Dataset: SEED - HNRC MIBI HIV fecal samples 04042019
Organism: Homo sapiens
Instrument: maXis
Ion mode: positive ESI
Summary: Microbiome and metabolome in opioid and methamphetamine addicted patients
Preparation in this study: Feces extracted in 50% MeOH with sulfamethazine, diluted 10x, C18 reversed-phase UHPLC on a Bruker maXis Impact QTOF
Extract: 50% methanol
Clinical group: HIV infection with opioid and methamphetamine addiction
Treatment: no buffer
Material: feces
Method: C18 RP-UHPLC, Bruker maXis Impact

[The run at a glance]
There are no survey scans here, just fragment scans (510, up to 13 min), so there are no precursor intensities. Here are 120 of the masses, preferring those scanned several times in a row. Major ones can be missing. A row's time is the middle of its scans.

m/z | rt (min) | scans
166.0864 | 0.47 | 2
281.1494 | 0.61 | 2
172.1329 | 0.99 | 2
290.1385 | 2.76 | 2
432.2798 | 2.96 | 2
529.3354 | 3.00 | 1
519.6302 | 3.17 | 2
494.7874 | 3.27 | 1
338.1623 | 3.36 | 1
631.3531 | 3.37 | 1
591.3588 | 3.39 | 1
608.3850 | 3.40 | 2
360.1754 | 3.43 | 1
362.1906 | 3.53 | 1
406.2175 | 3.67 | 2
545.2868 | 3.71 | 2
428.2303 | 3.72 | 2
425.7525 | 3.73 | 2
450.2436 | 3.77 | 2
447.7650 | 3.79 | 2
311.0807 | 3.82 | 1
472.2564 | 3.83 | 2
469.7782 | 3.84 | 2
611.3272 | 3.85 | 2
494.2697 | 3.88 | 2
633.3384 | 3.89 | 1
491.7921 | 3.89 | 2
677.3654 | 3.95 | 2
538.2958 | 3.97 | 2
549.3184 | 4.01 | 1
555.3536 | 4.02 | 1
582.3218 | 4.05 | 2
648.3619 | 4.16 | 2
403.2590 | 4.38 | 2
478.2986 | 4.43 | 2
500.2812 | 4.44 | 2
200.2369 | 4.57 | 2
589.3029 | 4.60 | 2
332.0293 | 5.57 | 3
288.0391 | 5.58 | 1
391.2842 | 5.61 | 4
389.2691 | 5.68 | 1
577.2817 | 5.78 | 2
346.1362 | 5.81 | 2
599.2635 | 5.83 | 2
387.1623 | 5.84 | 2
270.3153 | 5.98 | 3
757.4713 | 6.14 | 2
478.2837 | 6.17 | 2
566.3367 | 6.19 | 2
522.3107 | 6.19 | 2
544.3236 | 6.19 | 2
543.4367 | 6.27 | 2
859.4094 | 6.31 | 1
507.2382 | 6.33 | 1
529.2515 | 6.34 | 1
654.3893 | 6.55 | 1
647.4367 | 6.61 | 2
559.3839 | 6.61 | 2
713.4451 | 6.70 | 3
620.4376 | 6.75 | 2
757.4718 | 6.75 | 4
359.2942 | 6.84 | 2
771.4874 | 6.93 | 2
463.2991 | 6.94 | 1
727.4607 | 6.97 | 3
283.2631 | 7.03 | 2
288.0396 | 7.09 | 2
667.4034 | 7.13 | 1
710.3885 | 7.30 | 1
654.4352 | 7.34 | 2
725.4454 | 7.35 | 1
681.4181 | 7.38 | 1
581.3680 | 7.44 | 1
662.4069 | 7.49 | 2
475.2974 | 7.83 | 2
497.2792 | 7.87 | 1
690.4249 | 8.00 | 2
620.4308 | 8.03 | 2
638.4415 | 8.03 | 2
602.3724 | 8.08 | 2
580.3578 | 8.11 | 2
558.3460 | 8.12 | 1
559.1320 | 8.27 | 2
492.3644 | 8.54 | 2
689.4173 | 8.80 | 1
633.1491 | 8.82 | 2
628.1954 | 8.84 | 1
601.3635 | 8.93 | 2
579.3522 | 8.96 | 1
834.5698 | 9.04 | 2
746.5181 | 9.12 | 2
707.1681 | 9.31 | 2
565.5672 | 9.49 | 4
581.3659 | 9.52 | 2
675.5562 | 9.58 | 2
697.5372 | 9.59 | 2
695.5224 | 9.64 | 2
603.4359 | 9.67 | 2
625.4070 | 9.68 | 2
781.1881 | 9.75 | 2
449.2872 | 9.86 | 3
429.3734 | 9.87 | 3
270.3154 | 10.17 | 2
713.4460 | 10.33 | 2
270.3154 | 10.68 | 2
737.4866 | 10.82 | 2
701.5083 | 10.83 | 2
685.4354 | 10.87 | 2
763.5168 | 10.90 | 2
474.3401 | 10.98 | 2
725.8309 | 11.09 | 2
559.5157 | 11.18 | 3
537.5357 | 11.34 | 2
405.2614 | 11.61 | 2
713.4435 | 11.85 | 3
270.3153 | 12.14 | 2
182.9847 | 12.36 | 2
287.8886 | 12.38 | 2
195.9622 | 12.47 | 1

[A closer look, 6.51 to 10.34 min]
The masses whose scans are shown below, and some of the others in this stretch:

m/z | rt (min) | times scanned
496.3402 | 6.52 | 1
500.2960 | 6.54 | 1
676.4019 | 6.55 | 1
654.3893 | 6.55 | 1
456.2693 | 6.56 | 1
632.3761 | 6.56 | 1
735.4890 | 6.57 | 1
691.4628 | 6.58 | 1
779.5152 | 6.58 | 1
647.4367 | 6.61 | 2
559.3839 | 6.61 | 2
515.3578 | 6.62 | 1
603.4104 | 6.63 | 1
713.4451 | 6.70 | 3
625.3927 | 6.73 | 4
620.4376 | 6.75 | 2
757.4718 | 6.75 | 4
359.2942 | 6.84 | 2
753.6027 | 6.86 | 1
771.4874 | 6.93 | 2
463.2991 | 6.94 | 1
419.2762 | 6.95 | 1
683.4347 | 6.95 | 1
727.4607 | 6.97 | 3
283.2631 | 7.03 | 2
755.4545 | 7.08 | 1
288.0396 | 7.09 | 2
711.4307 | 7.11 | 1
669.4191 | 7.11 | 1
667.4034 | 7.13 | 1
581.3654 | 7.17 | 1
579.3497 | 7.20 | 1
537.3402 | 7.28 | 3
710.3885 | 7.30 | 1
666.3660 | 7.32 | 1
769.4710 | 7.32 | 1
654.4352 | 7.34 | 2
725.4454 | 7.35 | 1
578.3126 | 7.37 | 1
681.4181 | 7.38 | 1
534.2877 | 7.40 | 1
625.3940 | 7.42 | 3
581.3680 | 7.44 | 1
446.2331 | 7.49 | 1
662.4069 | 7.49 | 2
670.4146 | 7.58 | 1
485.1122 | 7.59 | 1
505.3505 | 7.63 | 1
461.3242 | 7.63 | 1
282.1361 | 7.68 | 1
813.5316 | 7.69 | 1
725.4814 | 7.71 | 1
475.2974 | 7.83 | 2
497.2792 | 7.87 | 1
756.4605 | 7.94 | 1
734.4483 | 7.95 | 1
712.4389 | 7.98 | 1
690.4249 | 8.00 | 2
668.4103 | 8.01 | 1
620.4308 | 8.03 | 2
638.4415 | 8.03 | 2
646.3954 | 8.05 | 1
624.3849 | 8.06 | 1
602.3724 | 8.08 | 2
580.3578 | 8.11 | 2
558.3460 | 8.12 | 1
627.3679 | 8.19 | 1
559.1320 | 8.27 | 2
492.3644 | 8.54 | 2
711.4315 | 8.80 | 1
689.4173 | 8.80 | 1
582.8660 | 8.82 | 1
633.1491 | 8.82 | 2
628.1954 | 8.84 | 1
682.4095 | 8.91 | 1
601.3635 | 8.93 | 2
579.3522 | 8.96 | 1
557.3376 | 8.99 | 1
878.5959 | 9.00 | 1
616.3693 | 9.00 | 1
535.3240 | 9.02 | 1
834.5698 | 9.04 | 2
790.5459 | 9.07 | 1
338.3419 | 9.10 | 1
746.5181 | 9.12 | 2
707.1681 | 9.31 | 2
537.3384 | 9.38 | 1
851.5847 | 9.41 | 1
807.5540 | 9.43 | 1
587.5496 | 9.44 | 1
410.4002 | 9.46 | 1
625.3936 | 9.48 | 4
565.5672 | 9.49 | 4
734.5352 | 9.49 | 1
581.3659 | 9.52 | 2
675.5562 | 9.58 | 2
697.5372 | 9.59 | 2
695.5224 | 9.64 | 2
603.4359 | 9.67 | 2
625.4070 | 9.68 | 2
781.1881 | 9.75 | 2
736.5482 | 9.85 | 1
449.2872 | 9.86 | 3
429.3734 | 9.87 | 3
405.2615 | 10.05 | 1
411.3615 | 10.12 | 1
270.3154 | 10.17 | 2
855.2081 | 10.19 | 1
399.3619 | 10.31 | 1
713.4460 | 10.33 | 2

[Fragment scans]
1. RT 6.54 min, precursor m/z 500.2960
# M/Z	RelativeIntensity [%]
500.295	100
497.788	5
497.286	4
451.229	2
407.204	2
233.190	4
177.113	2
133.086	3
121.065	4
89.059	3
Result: Low-mass fragments fit 133.086 C6H13O3+, 121.065 C8H9O+, 89.059 C4H9O2+. Formula: undetermined. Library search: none.

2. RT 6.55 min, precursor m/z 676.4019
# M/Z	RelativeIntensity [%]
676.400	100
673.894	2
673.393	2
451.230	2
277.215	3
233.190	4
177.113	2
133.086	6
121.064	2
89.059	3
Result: Low-mass fragments fit 133.086 C6H13O3+, 89.059 C4H9O2+. Formula: undetermined. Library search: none.

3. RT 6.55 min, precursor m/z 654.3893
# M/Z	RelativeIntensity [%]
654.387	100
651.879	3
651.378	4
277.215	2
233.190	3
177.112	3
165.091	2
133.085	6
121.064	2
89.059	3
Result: Low-mass fragments fit 133.085 C6H13O3+, 89.059 C4H9O2+. Formula: undetermined. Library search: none.

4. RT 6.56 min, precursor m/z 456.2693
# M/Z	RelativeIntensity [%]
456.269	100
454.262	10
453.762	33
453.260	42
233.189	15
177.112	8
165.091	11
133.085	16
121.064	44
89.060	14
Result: Low-mass fragments fit 121.064 C8H9O+, 89.060 C4H9O2+. Formula: undetermined. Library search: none.

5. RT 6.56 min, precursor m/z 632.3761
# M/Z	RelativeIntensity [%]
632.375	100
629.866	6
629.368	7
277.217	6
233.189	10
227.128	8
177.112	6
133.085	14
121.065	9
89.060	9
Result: Low-mass fragments fit 133.085 C6H13O3+, 121.065 C8H9O+, 89.060 C4H9O2+. Formula: undetermined. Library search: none.

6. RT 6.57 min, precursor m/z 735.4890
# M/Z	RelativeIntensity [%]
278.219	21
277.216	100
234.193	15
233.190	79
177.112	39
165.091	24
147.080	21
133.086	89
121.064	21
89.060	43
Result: [M+H]+ of C38H70O13; a weak lead is CCCCCCCCc1ccc(OCCOCCOCCOCCOCCOCCOCCOCCOCCOCCOCCOCCO)cc1 or something close to it.

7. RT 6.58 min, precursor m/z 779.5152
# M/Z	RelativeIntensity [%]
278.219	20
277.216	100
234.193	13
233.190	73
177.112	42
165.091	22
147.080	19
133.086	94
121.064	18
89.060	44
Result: Ion formula probably C40H75O14+.

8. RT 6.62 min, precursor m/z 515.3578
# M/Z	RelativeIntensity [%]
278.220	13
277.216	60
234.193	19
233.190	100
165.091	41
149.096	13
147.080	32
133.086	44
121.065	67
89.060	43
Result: Tentatively CC(C)(C)CC(C)(C)c1ccc(OCCOCCOCCOCCOCCOCCOCCO)cc1 (C28H50O8, [M+H]+). Class: Benzene and substituted derivatives.
Candidates for C28H50O8 [M+H]+, with the chance of each: CC(C)(C)CC(C)(C)c1ccc(OCCOCCOCCOCCOCCOCCOCCO)cc1 (0.64) | CCCCCCCCc1ccc(OCCOCCOCCOCCOCCOCCOCCO)cc1 (0.03) | other (0.33)

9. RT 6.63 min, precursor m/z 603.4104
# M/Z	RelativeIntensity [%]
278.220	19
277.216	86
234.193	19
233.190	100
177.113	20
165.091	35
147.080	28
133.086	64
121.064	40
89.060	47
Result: Tentatively Igepal CA, CC(C)(C)CC(C)(C)c1ccc(OCCOCCOCCOCCOCCOCCOCCOCCOCCO)cc1 (C32H58O10, [M+H]+). Class: Benzene and substituted derivatives.
Candidates for C32H58O10 [M+H]+, with the chance of each: Igepal CA, CC(C)(C)CC(C)(C)c1ccc(OCCOCCOCCOCCOCCOCCOCCOCCOCCO)cc1 (0.54) | other (0.46)

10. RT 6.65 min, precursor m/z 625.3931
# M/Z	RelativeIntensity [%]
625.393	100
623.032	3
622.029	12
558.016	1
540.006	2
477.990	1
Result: Composition C32H58NaO10+; not identified further. This ion alone may not settle the call.

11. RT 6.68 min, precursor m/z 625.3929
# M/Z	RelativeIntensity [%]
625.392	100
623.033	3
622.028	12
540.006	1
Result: Composition C32H58NaO10+; not identified further. This ion alone may not settle the call.

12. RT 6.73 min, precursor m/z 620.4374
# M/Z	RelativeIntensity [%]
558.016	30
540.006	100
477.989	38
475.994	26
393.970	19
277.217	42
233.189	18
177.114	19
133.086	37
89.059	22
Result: Ion C32H62NO10+, likely [M+NH4]+ of C32H58O10; structure open. Much of the strong signal is not assigned to this ion.

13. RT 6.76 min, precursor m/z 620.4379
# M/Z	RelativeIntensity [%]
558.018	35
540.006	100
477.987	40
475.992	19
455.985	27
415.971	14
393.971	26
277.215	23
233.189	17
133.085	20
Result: Composition C32H62NO10+; not identified further. This scan alone may not settle the call. Much of the strong signal is not assigned to this ion.

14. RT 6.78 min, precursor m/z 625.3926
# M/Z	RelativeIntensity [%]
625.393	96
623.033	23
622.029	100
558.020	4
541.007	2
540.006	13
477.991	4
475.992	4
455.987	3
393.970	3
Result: Composition C32H58NaO10+; not identified further. This ion alone may not settle the call. Much of the strong signal is not assigned to this ion.

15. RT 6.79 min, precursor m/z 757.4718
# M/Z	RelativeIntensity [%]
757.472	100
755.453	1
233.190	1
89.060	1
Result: Ion formula probably C38H70NaO13+. This ion alone may not settle the call.

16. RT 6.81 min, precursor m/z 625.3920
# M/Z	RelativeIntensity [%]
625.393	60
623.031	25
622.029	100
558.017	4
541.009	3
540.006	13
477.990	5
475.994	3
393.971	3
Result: Composition C32H58NaO10+; not identified further. This ion alone may not settle the call. Much of the strong signal is not assigned to this ion.

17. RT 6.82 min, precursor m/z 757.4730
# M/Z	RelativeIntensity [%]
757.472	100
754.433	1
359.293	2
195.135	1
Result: Ion formula probably C38H70NaO13+. This ion alone may not settle the call.

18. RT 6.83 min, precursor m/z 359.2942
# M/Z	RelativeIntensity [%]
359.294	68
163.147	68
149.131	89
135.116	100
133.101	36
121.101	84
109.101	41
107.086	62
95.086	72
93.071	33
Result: Tentatively Lithocholic acid, CC(CCC(=O)O)C1CCC2C3CCC4CC(O)CCC4(C)C3CCC12C (C24H40O3, [M+H-H2O]+). Class: Steroids and steroid derivatives.
Candidates for C24H40O3 [M+H-H2O]+, with the chance of each: Lithocholic acid, CC(CCC(=O)O)C1CCC2C3CCC4CC(O)CCC4(C)C3CCC12C (0.60) | CC(CCC(=O)O)C1CCC2C3CCC4CCCC(O)C4(C)C3CCC12C (0.04) | 7alpha-Hydroxy-5beta-cholan-24-oic Acid, CC(CCC(=O)O)C1CCC2C3C(O)CC4CCCCC4(C)C3CCC12C (0.03) | other (0.33)

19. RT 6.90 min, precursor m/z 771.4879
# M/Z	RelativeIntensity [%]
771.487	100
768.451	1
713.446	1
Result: Ion formula probably C39H72NaO13+. This ion alone may not settle the call.

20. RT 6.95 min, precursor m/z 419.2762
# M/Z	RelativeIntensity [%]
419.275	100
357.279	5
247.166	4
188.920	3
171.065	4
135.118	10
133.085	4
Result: Ion formula probably C23H40NaO5+. This scan alone may not settle the call.

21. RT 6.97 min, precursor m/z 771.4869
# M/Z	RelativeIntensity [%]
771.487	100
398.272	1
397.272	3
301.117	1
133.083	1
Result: Ion formula probably C39H72NaO13+. This ion alone may not settle the call.

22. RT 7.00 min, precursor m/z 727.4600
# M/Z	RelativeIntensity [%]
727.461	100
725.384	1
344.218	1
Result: Ion formula probably C37H68NaO12+. This ion alone may not settle the call.

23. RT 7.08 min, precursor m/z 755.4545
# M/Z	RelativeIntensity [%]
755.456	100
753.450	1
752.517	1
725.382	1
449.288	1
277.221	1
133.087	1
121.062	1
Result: Composition C38H68NaO13+; not identified further. This ion alone may not settle the call.

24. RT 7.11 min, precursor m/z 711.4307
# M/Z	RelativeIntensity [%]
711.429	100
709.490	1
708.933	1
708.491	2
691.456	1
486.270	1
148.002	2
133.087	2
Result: Ion formula probably C36H64NaO12+. This ion alone may not settle the call.

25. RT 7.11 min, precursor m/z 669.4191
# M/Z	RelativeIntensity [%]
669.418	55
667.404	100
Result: Ion formula probably C34H62NaO11+. This ion alone may not settle the call.

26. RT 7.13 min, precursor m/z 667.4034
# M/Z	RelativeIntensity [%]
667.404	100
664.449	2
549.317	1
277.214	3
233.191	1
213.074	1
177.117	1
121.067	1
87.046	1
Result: Composition C34H60NaO11+; not identified further. This ion alone may not settle the call.

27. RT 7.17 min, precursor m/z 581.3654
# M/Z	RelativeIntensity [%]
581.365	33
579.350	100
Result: Ion formula probably C30H54NaO9+. This ion alone may not settle the call.

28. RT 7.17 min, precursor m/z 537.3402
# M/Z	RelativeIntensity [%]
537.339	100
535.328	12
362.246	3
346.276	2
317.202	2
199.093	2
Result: Ion formula probably C28H50NaO8+. This ion alone may not settle the call.

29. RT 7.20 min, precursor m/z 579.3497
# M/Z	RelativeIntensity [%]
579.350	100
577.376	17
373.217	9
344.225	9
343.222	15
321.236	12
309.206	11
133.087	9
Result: Composition C30H52NaO9+; not identified further. This ion alone may not settle the call.

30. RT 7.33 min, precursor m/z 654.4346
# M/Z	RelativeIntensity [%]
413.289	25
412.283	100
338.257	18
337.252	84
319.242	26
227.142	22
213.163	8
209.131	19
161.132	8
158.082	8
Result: Ion formula probably C39H60NO7+.

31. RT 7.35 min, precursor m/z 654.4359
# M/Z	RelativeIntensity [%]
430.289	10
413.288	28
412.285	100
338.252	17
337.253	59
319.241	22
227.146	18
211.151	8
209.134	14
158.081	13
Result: Ion formula probably C39H60NO7+.

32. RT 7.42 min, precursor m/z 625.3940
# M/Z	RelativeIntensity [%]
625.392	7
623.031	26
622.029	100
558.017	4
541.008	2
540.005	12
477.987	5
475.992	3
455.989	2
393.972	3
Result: Ion formula probably C32H58NaO10+. This ion alone may not settle the call. Much of the strong signal is not assigned to this ion.

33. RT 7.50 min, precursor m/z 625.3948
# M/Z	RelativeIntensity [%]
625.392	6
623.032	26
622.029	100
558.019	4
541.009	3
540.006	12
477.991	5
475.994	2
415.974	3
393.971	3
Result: Ion formula probably C34H57O10+. This spectrum alone may not be enough to confirm it. Much of the strong signal is not assigned to this ion.

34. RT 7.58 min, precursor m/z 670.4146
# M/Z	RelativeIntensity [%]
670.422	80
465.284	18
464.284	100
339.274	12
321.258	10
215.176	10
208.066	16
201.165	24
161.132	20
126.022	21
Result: Low-mass fragments fit 161.132 C12H17+. Formula: undetermined. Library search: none.

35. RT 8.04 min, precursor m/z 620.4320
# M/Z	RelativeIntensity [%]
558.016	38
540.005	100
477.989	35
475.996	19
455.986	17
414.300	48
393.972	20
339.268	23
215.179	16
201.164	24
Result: Ion formula probably C39H58NO5+. This ion alone may not settle the call. Much of the strong signal is not assigned to this ion.

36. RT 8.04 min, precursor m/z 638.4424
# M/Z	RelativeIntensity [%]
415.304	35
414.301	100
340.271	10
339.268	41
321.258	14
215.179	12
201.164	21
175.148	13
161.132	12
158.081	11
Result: Ion C39H60NO6+, likely [M+H]+ of C39H59NO6; structure open.
Candidates for C39H59NO6 [M+H]+, with the chance of each: CC(C)Cc1ccc(C(C)C(=O)OC2CCC3(C)C(C2)CC(O)C2C3CCC3(C)C(C(C)CCC(=O)NCC(=O)O)CCC23)cc1 (in silico) (0.14) | CC(C)Cc1ccc(C(C)C(=O)OC2CC3CC(O)CCC3(C)C3CCC4(C)C(C(C)CCC(=O)NCC(=O)O)CCC4C23)cc1 (in silico) (0.04) | other (0.82)

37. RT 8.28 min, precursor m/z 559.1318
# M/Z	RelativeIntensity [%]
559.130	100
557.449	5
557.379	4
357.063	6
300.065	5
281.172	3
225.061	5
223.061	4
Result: Likely siloxane background ion. This scan alone may not settle the call.

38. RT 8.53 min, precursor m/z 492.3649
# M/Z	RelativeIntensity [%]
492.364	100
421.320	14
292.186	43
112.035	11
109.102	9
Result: Ion formula probably C27H51NNaO5+. This scan alone may not settle the call.

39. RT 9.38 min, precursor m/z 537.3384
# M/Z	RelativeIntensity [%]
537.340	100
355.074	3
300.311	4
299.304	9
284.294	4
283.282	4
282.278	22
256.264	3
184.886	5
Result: Ion formula probably C28H50NaO8+. This ion alone may not settle the call.

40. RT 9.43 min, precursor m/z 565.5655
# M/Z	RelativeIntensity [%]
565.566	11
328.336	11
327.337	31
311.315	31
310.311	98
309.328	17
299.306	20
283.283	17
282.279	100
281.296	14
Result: Ion formula probably C36H73N2O2+. This spectrum alone may not be enough to confirm it.
Candidates for C36H72N2O2 [M+H]+, with the chance of each: N-[2-(hexadecanoylamino)ethyl]octadecanamide, CCCCCCCCCCCCCCCCCC(=O)NCCNC(=O)CCCCCCCCCCCCCCC (0.11) | CCCCCCCCCCCCCCCC(=O)NCCN(CC)C(=O)CCCCCCCCCCCCCCC (in silico) (0.05) | other (0.84)

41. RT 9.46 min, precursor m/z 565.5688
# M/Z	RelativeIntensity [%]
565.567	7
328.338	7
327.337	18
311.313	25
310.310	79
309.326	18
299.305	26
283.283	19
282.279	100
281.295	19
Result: Likely N-[2-(hexadecanoylamino)ethyl]octadecanamide, CCCCCCCCCCCCCCCCCC(=O)NCCNC(=O)CCCCCCCCCCCCCCC or a close isomer (C36H72N2O2, [M+H]+). Class: Fatty Acyls.

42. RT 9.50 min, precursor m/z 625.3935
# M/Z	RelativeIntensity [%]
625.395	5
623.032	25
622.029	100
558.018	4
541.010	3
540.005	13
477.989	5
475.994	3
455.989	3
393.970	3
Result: Ion formula probably C32H58NaO10+. This ion alone may not settle the call. Much of the strong signal is not assigned to this ion.

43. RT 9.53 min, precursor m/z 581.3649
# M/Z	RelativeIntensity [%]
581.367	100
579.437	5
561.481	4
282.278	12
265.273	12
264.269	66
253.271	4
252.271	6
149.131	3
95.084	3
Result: Ion formula probably C30H54NaO9+. This ion alone may not settle the call.

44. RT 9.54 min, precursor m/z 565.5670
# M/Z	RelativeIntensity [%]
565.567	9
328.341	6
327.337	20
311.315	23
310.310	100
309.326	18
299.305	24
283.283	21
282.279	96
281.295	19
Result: Likely N-[2-(hexadecanoylamino)ethyl]octadecanamide, CCCCCCCCCCCCCCCCCC(=O)NCCNC(=O)CCCCCCCCCCCCCCC or a close isomer (C36H72N2O2, [M+H]+). Class: Fatty Acyls.

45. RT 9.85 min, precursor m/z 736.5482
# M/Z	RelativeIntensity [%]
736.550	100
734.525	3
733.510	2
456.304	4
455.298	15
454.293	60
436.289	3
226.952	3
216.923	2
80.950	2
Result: Ion C44H75NNaO6+, likely [M+Na]+ of C44H75NO6; structure open. Class: Steroids and steroid derivatives.
Candidates for C44H75NO6 [M+Na]+, with the chance of each: CCCCCCCCC=CCCCCCCCC(=O)OC1CCC2(C)C(CCC3C2CC(O)C2(C)C(C(C)CCC(=O)NCC(=O)O)CCC32)C1 (in silico) (0.08) | CCCCCCCCC=CCCCCCCCC(=O)OC1CC2C(CCC3CC(O)CCC32C)C2CCC(C(C)CCC(=O)NCC(=O)O)C12C (in silico) (0.05) | CCCCCCCCC=CCCCCCCCC(=O)OC1CC2CC(O)CCC2(C)C2CCC3(C)C(C(C)CCC(=O)NCC(=O)O)CCC3C12 (in silico) (0.03) | other (0.84)

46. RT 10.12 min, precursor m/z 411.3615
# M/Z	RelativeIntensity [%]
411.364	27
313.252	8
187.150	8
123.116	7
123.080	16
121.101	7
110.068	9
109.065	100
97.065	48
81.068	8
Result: Ion C29H47O+, likely [M+H]+ of C29H46O; structure open. Class: Steroids and steroid derivatives.
Candidates for C29H46O [M+H]+, with the chance of each: Stigmasta-4,22-dien-3-one, CCC(C=CC(C)C1CCC2C3CCC4=CC(=O)CCC4(C)C3CCC12C)C(C)C (0.21) | C=C(CCC(C)C1CCC2C3CCC4=CC(=O)CCC4(C)C3CCC12C)C(C)CC (0.03) | other (0.76)

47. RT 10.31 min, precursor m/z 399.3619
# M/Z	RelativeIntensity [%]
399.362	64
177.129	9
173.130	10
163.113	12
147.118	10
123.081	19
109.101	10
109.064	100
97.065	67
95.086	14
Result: Ion C28H47O+, likely [M+H]+ of C28H46O; structure open. Class: Steroids and steroid derivatives.
Candidates for C28H46O [M+H]+, with the chance of each: campest-4-en-3-one, CC(C)C(C)CCC(C)C1CCC2C3CCC4=CC(=O)CCC4(C)C3CCC12C (0.48) | CCC(C)CCCC(C)C1CCC2C3CCC4=CC(=O)CCC4(C)C3CCC12C (0.10) | CCC(CCCC1CCC2C3CCC4=CC(=O)CCC4(C)C3CCC12C)C(C)C (0.04) | CC(C)CCCC(C)C1CCC2C3C(C)CC4=CC(=O)CCC4(C)C3CCC12C (0.04) | CC(C)CCCC(C)C1CCC2C3CC(C)C4=CC(=O)CCC4(C)C3CCC12C (0.04) | other (0.30)

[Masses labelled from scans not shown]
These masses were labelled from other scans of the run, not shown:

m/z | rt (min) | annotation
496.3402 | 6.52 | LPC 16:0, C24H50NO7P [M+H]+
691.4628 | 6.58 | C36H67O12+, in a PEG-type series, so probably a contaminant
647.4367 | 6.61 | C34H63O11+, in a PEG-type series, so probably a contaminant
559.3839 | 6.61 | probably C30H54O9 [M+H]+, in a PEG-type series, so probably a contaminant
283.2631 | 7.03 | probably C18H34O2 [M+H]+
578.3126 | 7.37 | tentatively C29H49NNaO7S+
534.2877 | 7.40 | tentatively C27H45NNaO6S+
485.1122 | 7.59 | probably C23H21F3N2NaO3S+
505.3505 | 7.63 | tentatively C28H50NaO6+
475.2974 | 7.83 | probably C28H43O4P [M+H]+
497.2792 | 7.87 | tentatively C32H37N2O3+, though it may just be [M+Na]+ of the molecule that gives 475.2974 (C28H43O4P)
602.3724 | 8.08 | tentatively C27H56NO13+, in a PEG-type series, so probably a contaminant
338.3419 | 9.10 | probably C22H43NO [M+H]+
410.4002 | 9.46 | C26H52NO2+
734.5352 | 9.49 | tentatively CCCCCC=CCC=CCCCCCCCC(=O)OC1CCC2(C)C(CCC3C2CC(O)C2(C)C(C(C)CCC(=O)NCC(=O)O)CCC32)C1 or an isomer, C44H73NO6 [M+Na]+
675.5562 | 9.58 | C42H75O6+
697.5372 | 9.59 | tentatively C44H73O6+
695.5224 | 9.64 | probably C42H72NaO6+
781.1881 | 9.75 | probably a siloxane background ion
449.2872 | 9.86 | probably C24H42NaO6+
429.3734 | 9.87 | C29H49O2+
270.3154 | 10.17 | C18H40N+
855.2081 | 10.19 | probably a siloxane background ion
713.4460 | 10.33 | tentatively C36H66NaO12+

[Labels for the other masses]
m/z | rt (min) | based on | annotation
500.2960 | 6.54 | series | probably a PEG-type polymer or detergent, in a series with steps of C2H4O
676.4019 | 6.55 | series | probably a PEG-type polymer or detergent, in a series with steps of C2H4O
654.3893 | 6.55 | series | probably a PEG-type polymer or detergent, in a series with steps of C2H4O
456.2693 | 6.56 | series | probably a PEG-type polymer or detergent, in a series with steps of C2H4O
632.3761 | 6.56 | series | probably a PEG-type polymer or detergent, in a series with steps of C2H4O
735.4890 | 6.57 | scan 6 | tentatively CCCCCCCCc1ccc(OCCOCCOCCOCCOCCOCCOCCOCCOCCOCCOCCOCCO)cc1 or an isomer, C38H70O13 [M+H]+, usually a lab contaminant
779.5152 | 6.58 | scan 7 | tentatively C40H75O14+, in a PEG-type series, so probably a contaminant
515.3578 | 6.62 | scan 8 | tentatively CC(C)(C)CC(C)(C)c1ccc(OCCOCCOCCOCCOCCOCCOCCO)cc1, C28H50O8 [M+H]+, usually a lab contaminant
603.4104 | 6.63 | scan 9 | tentatively Igepal CA, C32H58O10 [M+H]+, usually a lab contaminant
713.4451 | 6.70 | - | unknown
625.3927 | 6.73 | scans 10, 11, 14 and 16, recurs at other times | probably C32H58NaO10+ (perhaps background, or a peak's tail)
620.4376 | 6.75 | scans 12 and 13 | probably C32H58O10 [M+NH4]+ (the spectrum may be mixed)
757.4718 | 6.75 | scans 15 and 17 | tentatively C38H70NaO13+
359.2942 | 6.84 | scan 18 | tentatively Lithocholic acid, C24H40O3 [M+H-H2O]+
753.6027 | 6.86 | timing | probably [2M+H]+ of the molecule that gives 359.2942 (tentatively Lithocholic acid)
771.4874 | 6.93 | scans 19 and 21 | tentatively C39H72NaO13+
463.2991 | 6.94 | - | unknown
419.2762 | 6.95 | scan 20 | tentatively C23H40NaO5+
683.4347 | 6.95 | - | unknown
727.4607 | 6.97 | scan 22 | tentatively C37H68NaO12+
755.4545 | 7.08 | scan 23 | probably C38H68NaO13+
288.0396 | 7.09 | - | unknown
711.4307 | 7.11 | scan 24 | tentatively C36H64NaO12+
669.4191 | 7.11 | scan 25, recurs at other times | tentatively C34H62NaO11+ (perhaps background, or a peak's tail)
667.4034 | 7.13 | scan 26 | probably C34H60NaO11+
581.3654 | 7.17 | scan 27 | tentatively C30H54NaO9+
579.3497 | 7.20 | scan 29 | probably C30H52NaO9+
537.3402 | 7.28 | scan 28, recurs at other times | tentatively C28H50NaO8+ (perhaps background, or a peak's tail)
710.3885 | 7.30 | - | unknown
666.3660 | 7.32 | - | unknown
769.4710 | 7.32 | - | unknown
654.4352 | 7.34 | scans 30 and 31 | tentatively C39H60NO7+
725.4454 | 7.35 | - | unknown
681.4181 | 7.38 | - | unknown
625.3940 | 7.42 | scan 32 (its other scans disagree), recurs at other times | tentatively C32H58NaO10+ (the spectrum may be mixed) (perhaps background, or a peak's tail)
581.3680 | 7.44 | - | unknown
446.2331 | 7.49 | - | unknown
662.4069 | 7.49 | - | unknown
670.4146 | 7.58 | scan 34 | unknown
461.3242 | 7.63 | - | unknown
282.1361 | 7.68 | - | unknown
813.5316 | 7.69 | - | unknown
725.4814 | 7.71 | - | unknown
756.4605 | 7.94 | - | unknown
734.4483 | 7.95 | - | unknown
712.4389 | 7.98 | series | probably a PEG-type polymer or detergent, in a series with steps of C2H4O
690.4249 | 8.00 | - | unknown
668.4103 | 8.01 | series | probably a PEG-type polymer or detergent, in a series with steps of C2H4O
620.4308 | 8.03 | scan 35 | tentatively C39H58NO5+ (the spectrum may be mixed)
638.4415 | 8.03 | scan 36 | probably C39H59NO6 [M+H]+
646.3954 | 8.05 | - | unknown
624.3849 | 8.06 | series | probably a PEG-type polymer or detergent, in a series with steps of C2H4O
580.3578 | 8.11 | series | probably a PEG-type polymer or detergent, in a series with steps of C2H4O
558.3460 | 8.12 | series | probably a PEG-type polymer or detergent, in a series with steps of C2H4O
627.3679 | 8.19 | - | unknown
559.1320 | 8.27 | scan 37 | probably a siloxane background ion
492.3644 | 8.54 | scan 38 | tentatively C27H51NNaO5+
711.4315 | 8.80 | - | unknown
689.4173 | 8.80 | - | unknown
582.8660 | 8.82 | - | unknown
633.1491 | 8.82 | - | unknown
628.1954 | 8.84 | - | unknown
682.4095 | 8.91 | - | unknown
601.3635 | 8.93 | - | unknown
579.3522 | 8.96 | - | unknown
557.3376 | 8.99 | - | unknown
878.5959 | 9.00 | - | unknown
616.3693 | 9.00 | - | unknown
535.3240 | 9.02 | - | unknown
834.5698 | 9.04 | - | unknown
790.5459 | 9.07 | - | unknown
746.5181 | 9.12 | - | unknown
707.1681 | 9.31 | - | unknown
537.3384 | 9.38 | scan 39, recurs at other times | tentatively C28H50NaO8+ (perhaps background, or a peak's tail)
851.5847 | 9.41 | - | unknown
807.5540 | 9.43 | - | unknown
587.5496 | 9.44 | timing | probably [M+Na]+ of the molecule that gives 565.5672 (likely N-[2-(hexadecanoylamino)ethyl]octadecanamide or an isomer), usually a lab contaminant
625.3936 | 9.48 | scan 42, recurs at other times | tentatively C32H58NaO10+ (the spectrum may be mixed) (perhaps background, or a peak's tail)
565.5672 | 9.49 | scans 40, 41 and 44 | likely N-[2-(hexadecanoylamino)ethyl]octadecanamide or an isomer, C36H72N2O2 [M+H]+, usually a lab contaminant
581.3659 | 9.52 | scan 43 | tentatively C30H54NaO9+
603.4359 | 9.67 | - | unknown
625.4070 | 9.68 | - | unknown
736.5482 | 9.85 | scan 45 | probably C44H75NO6 [M+Na]+
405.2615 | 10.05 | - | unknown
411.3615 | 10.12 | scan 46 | probably C29H46O [M+H]+
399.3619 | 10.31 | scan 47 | probably C28H46O [M+H]+

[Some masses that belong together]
- At 6.84 min, 2 masses probably come from one molecule, tentatively Lithocholic acid (C24H40O3): 359.2942 [M+H-H2O]+ and 753.6027 [2M+H]+.
- At 9.49 min, 2 masses probably come from one molecule, likely N-[2-(hexadecanoylamino)ethyl]octadecanamide or an isomer (C36H72N2O2), usually a lab contaminant: 565.5672 [M+H]+ and 587.5496 [M+Na]+.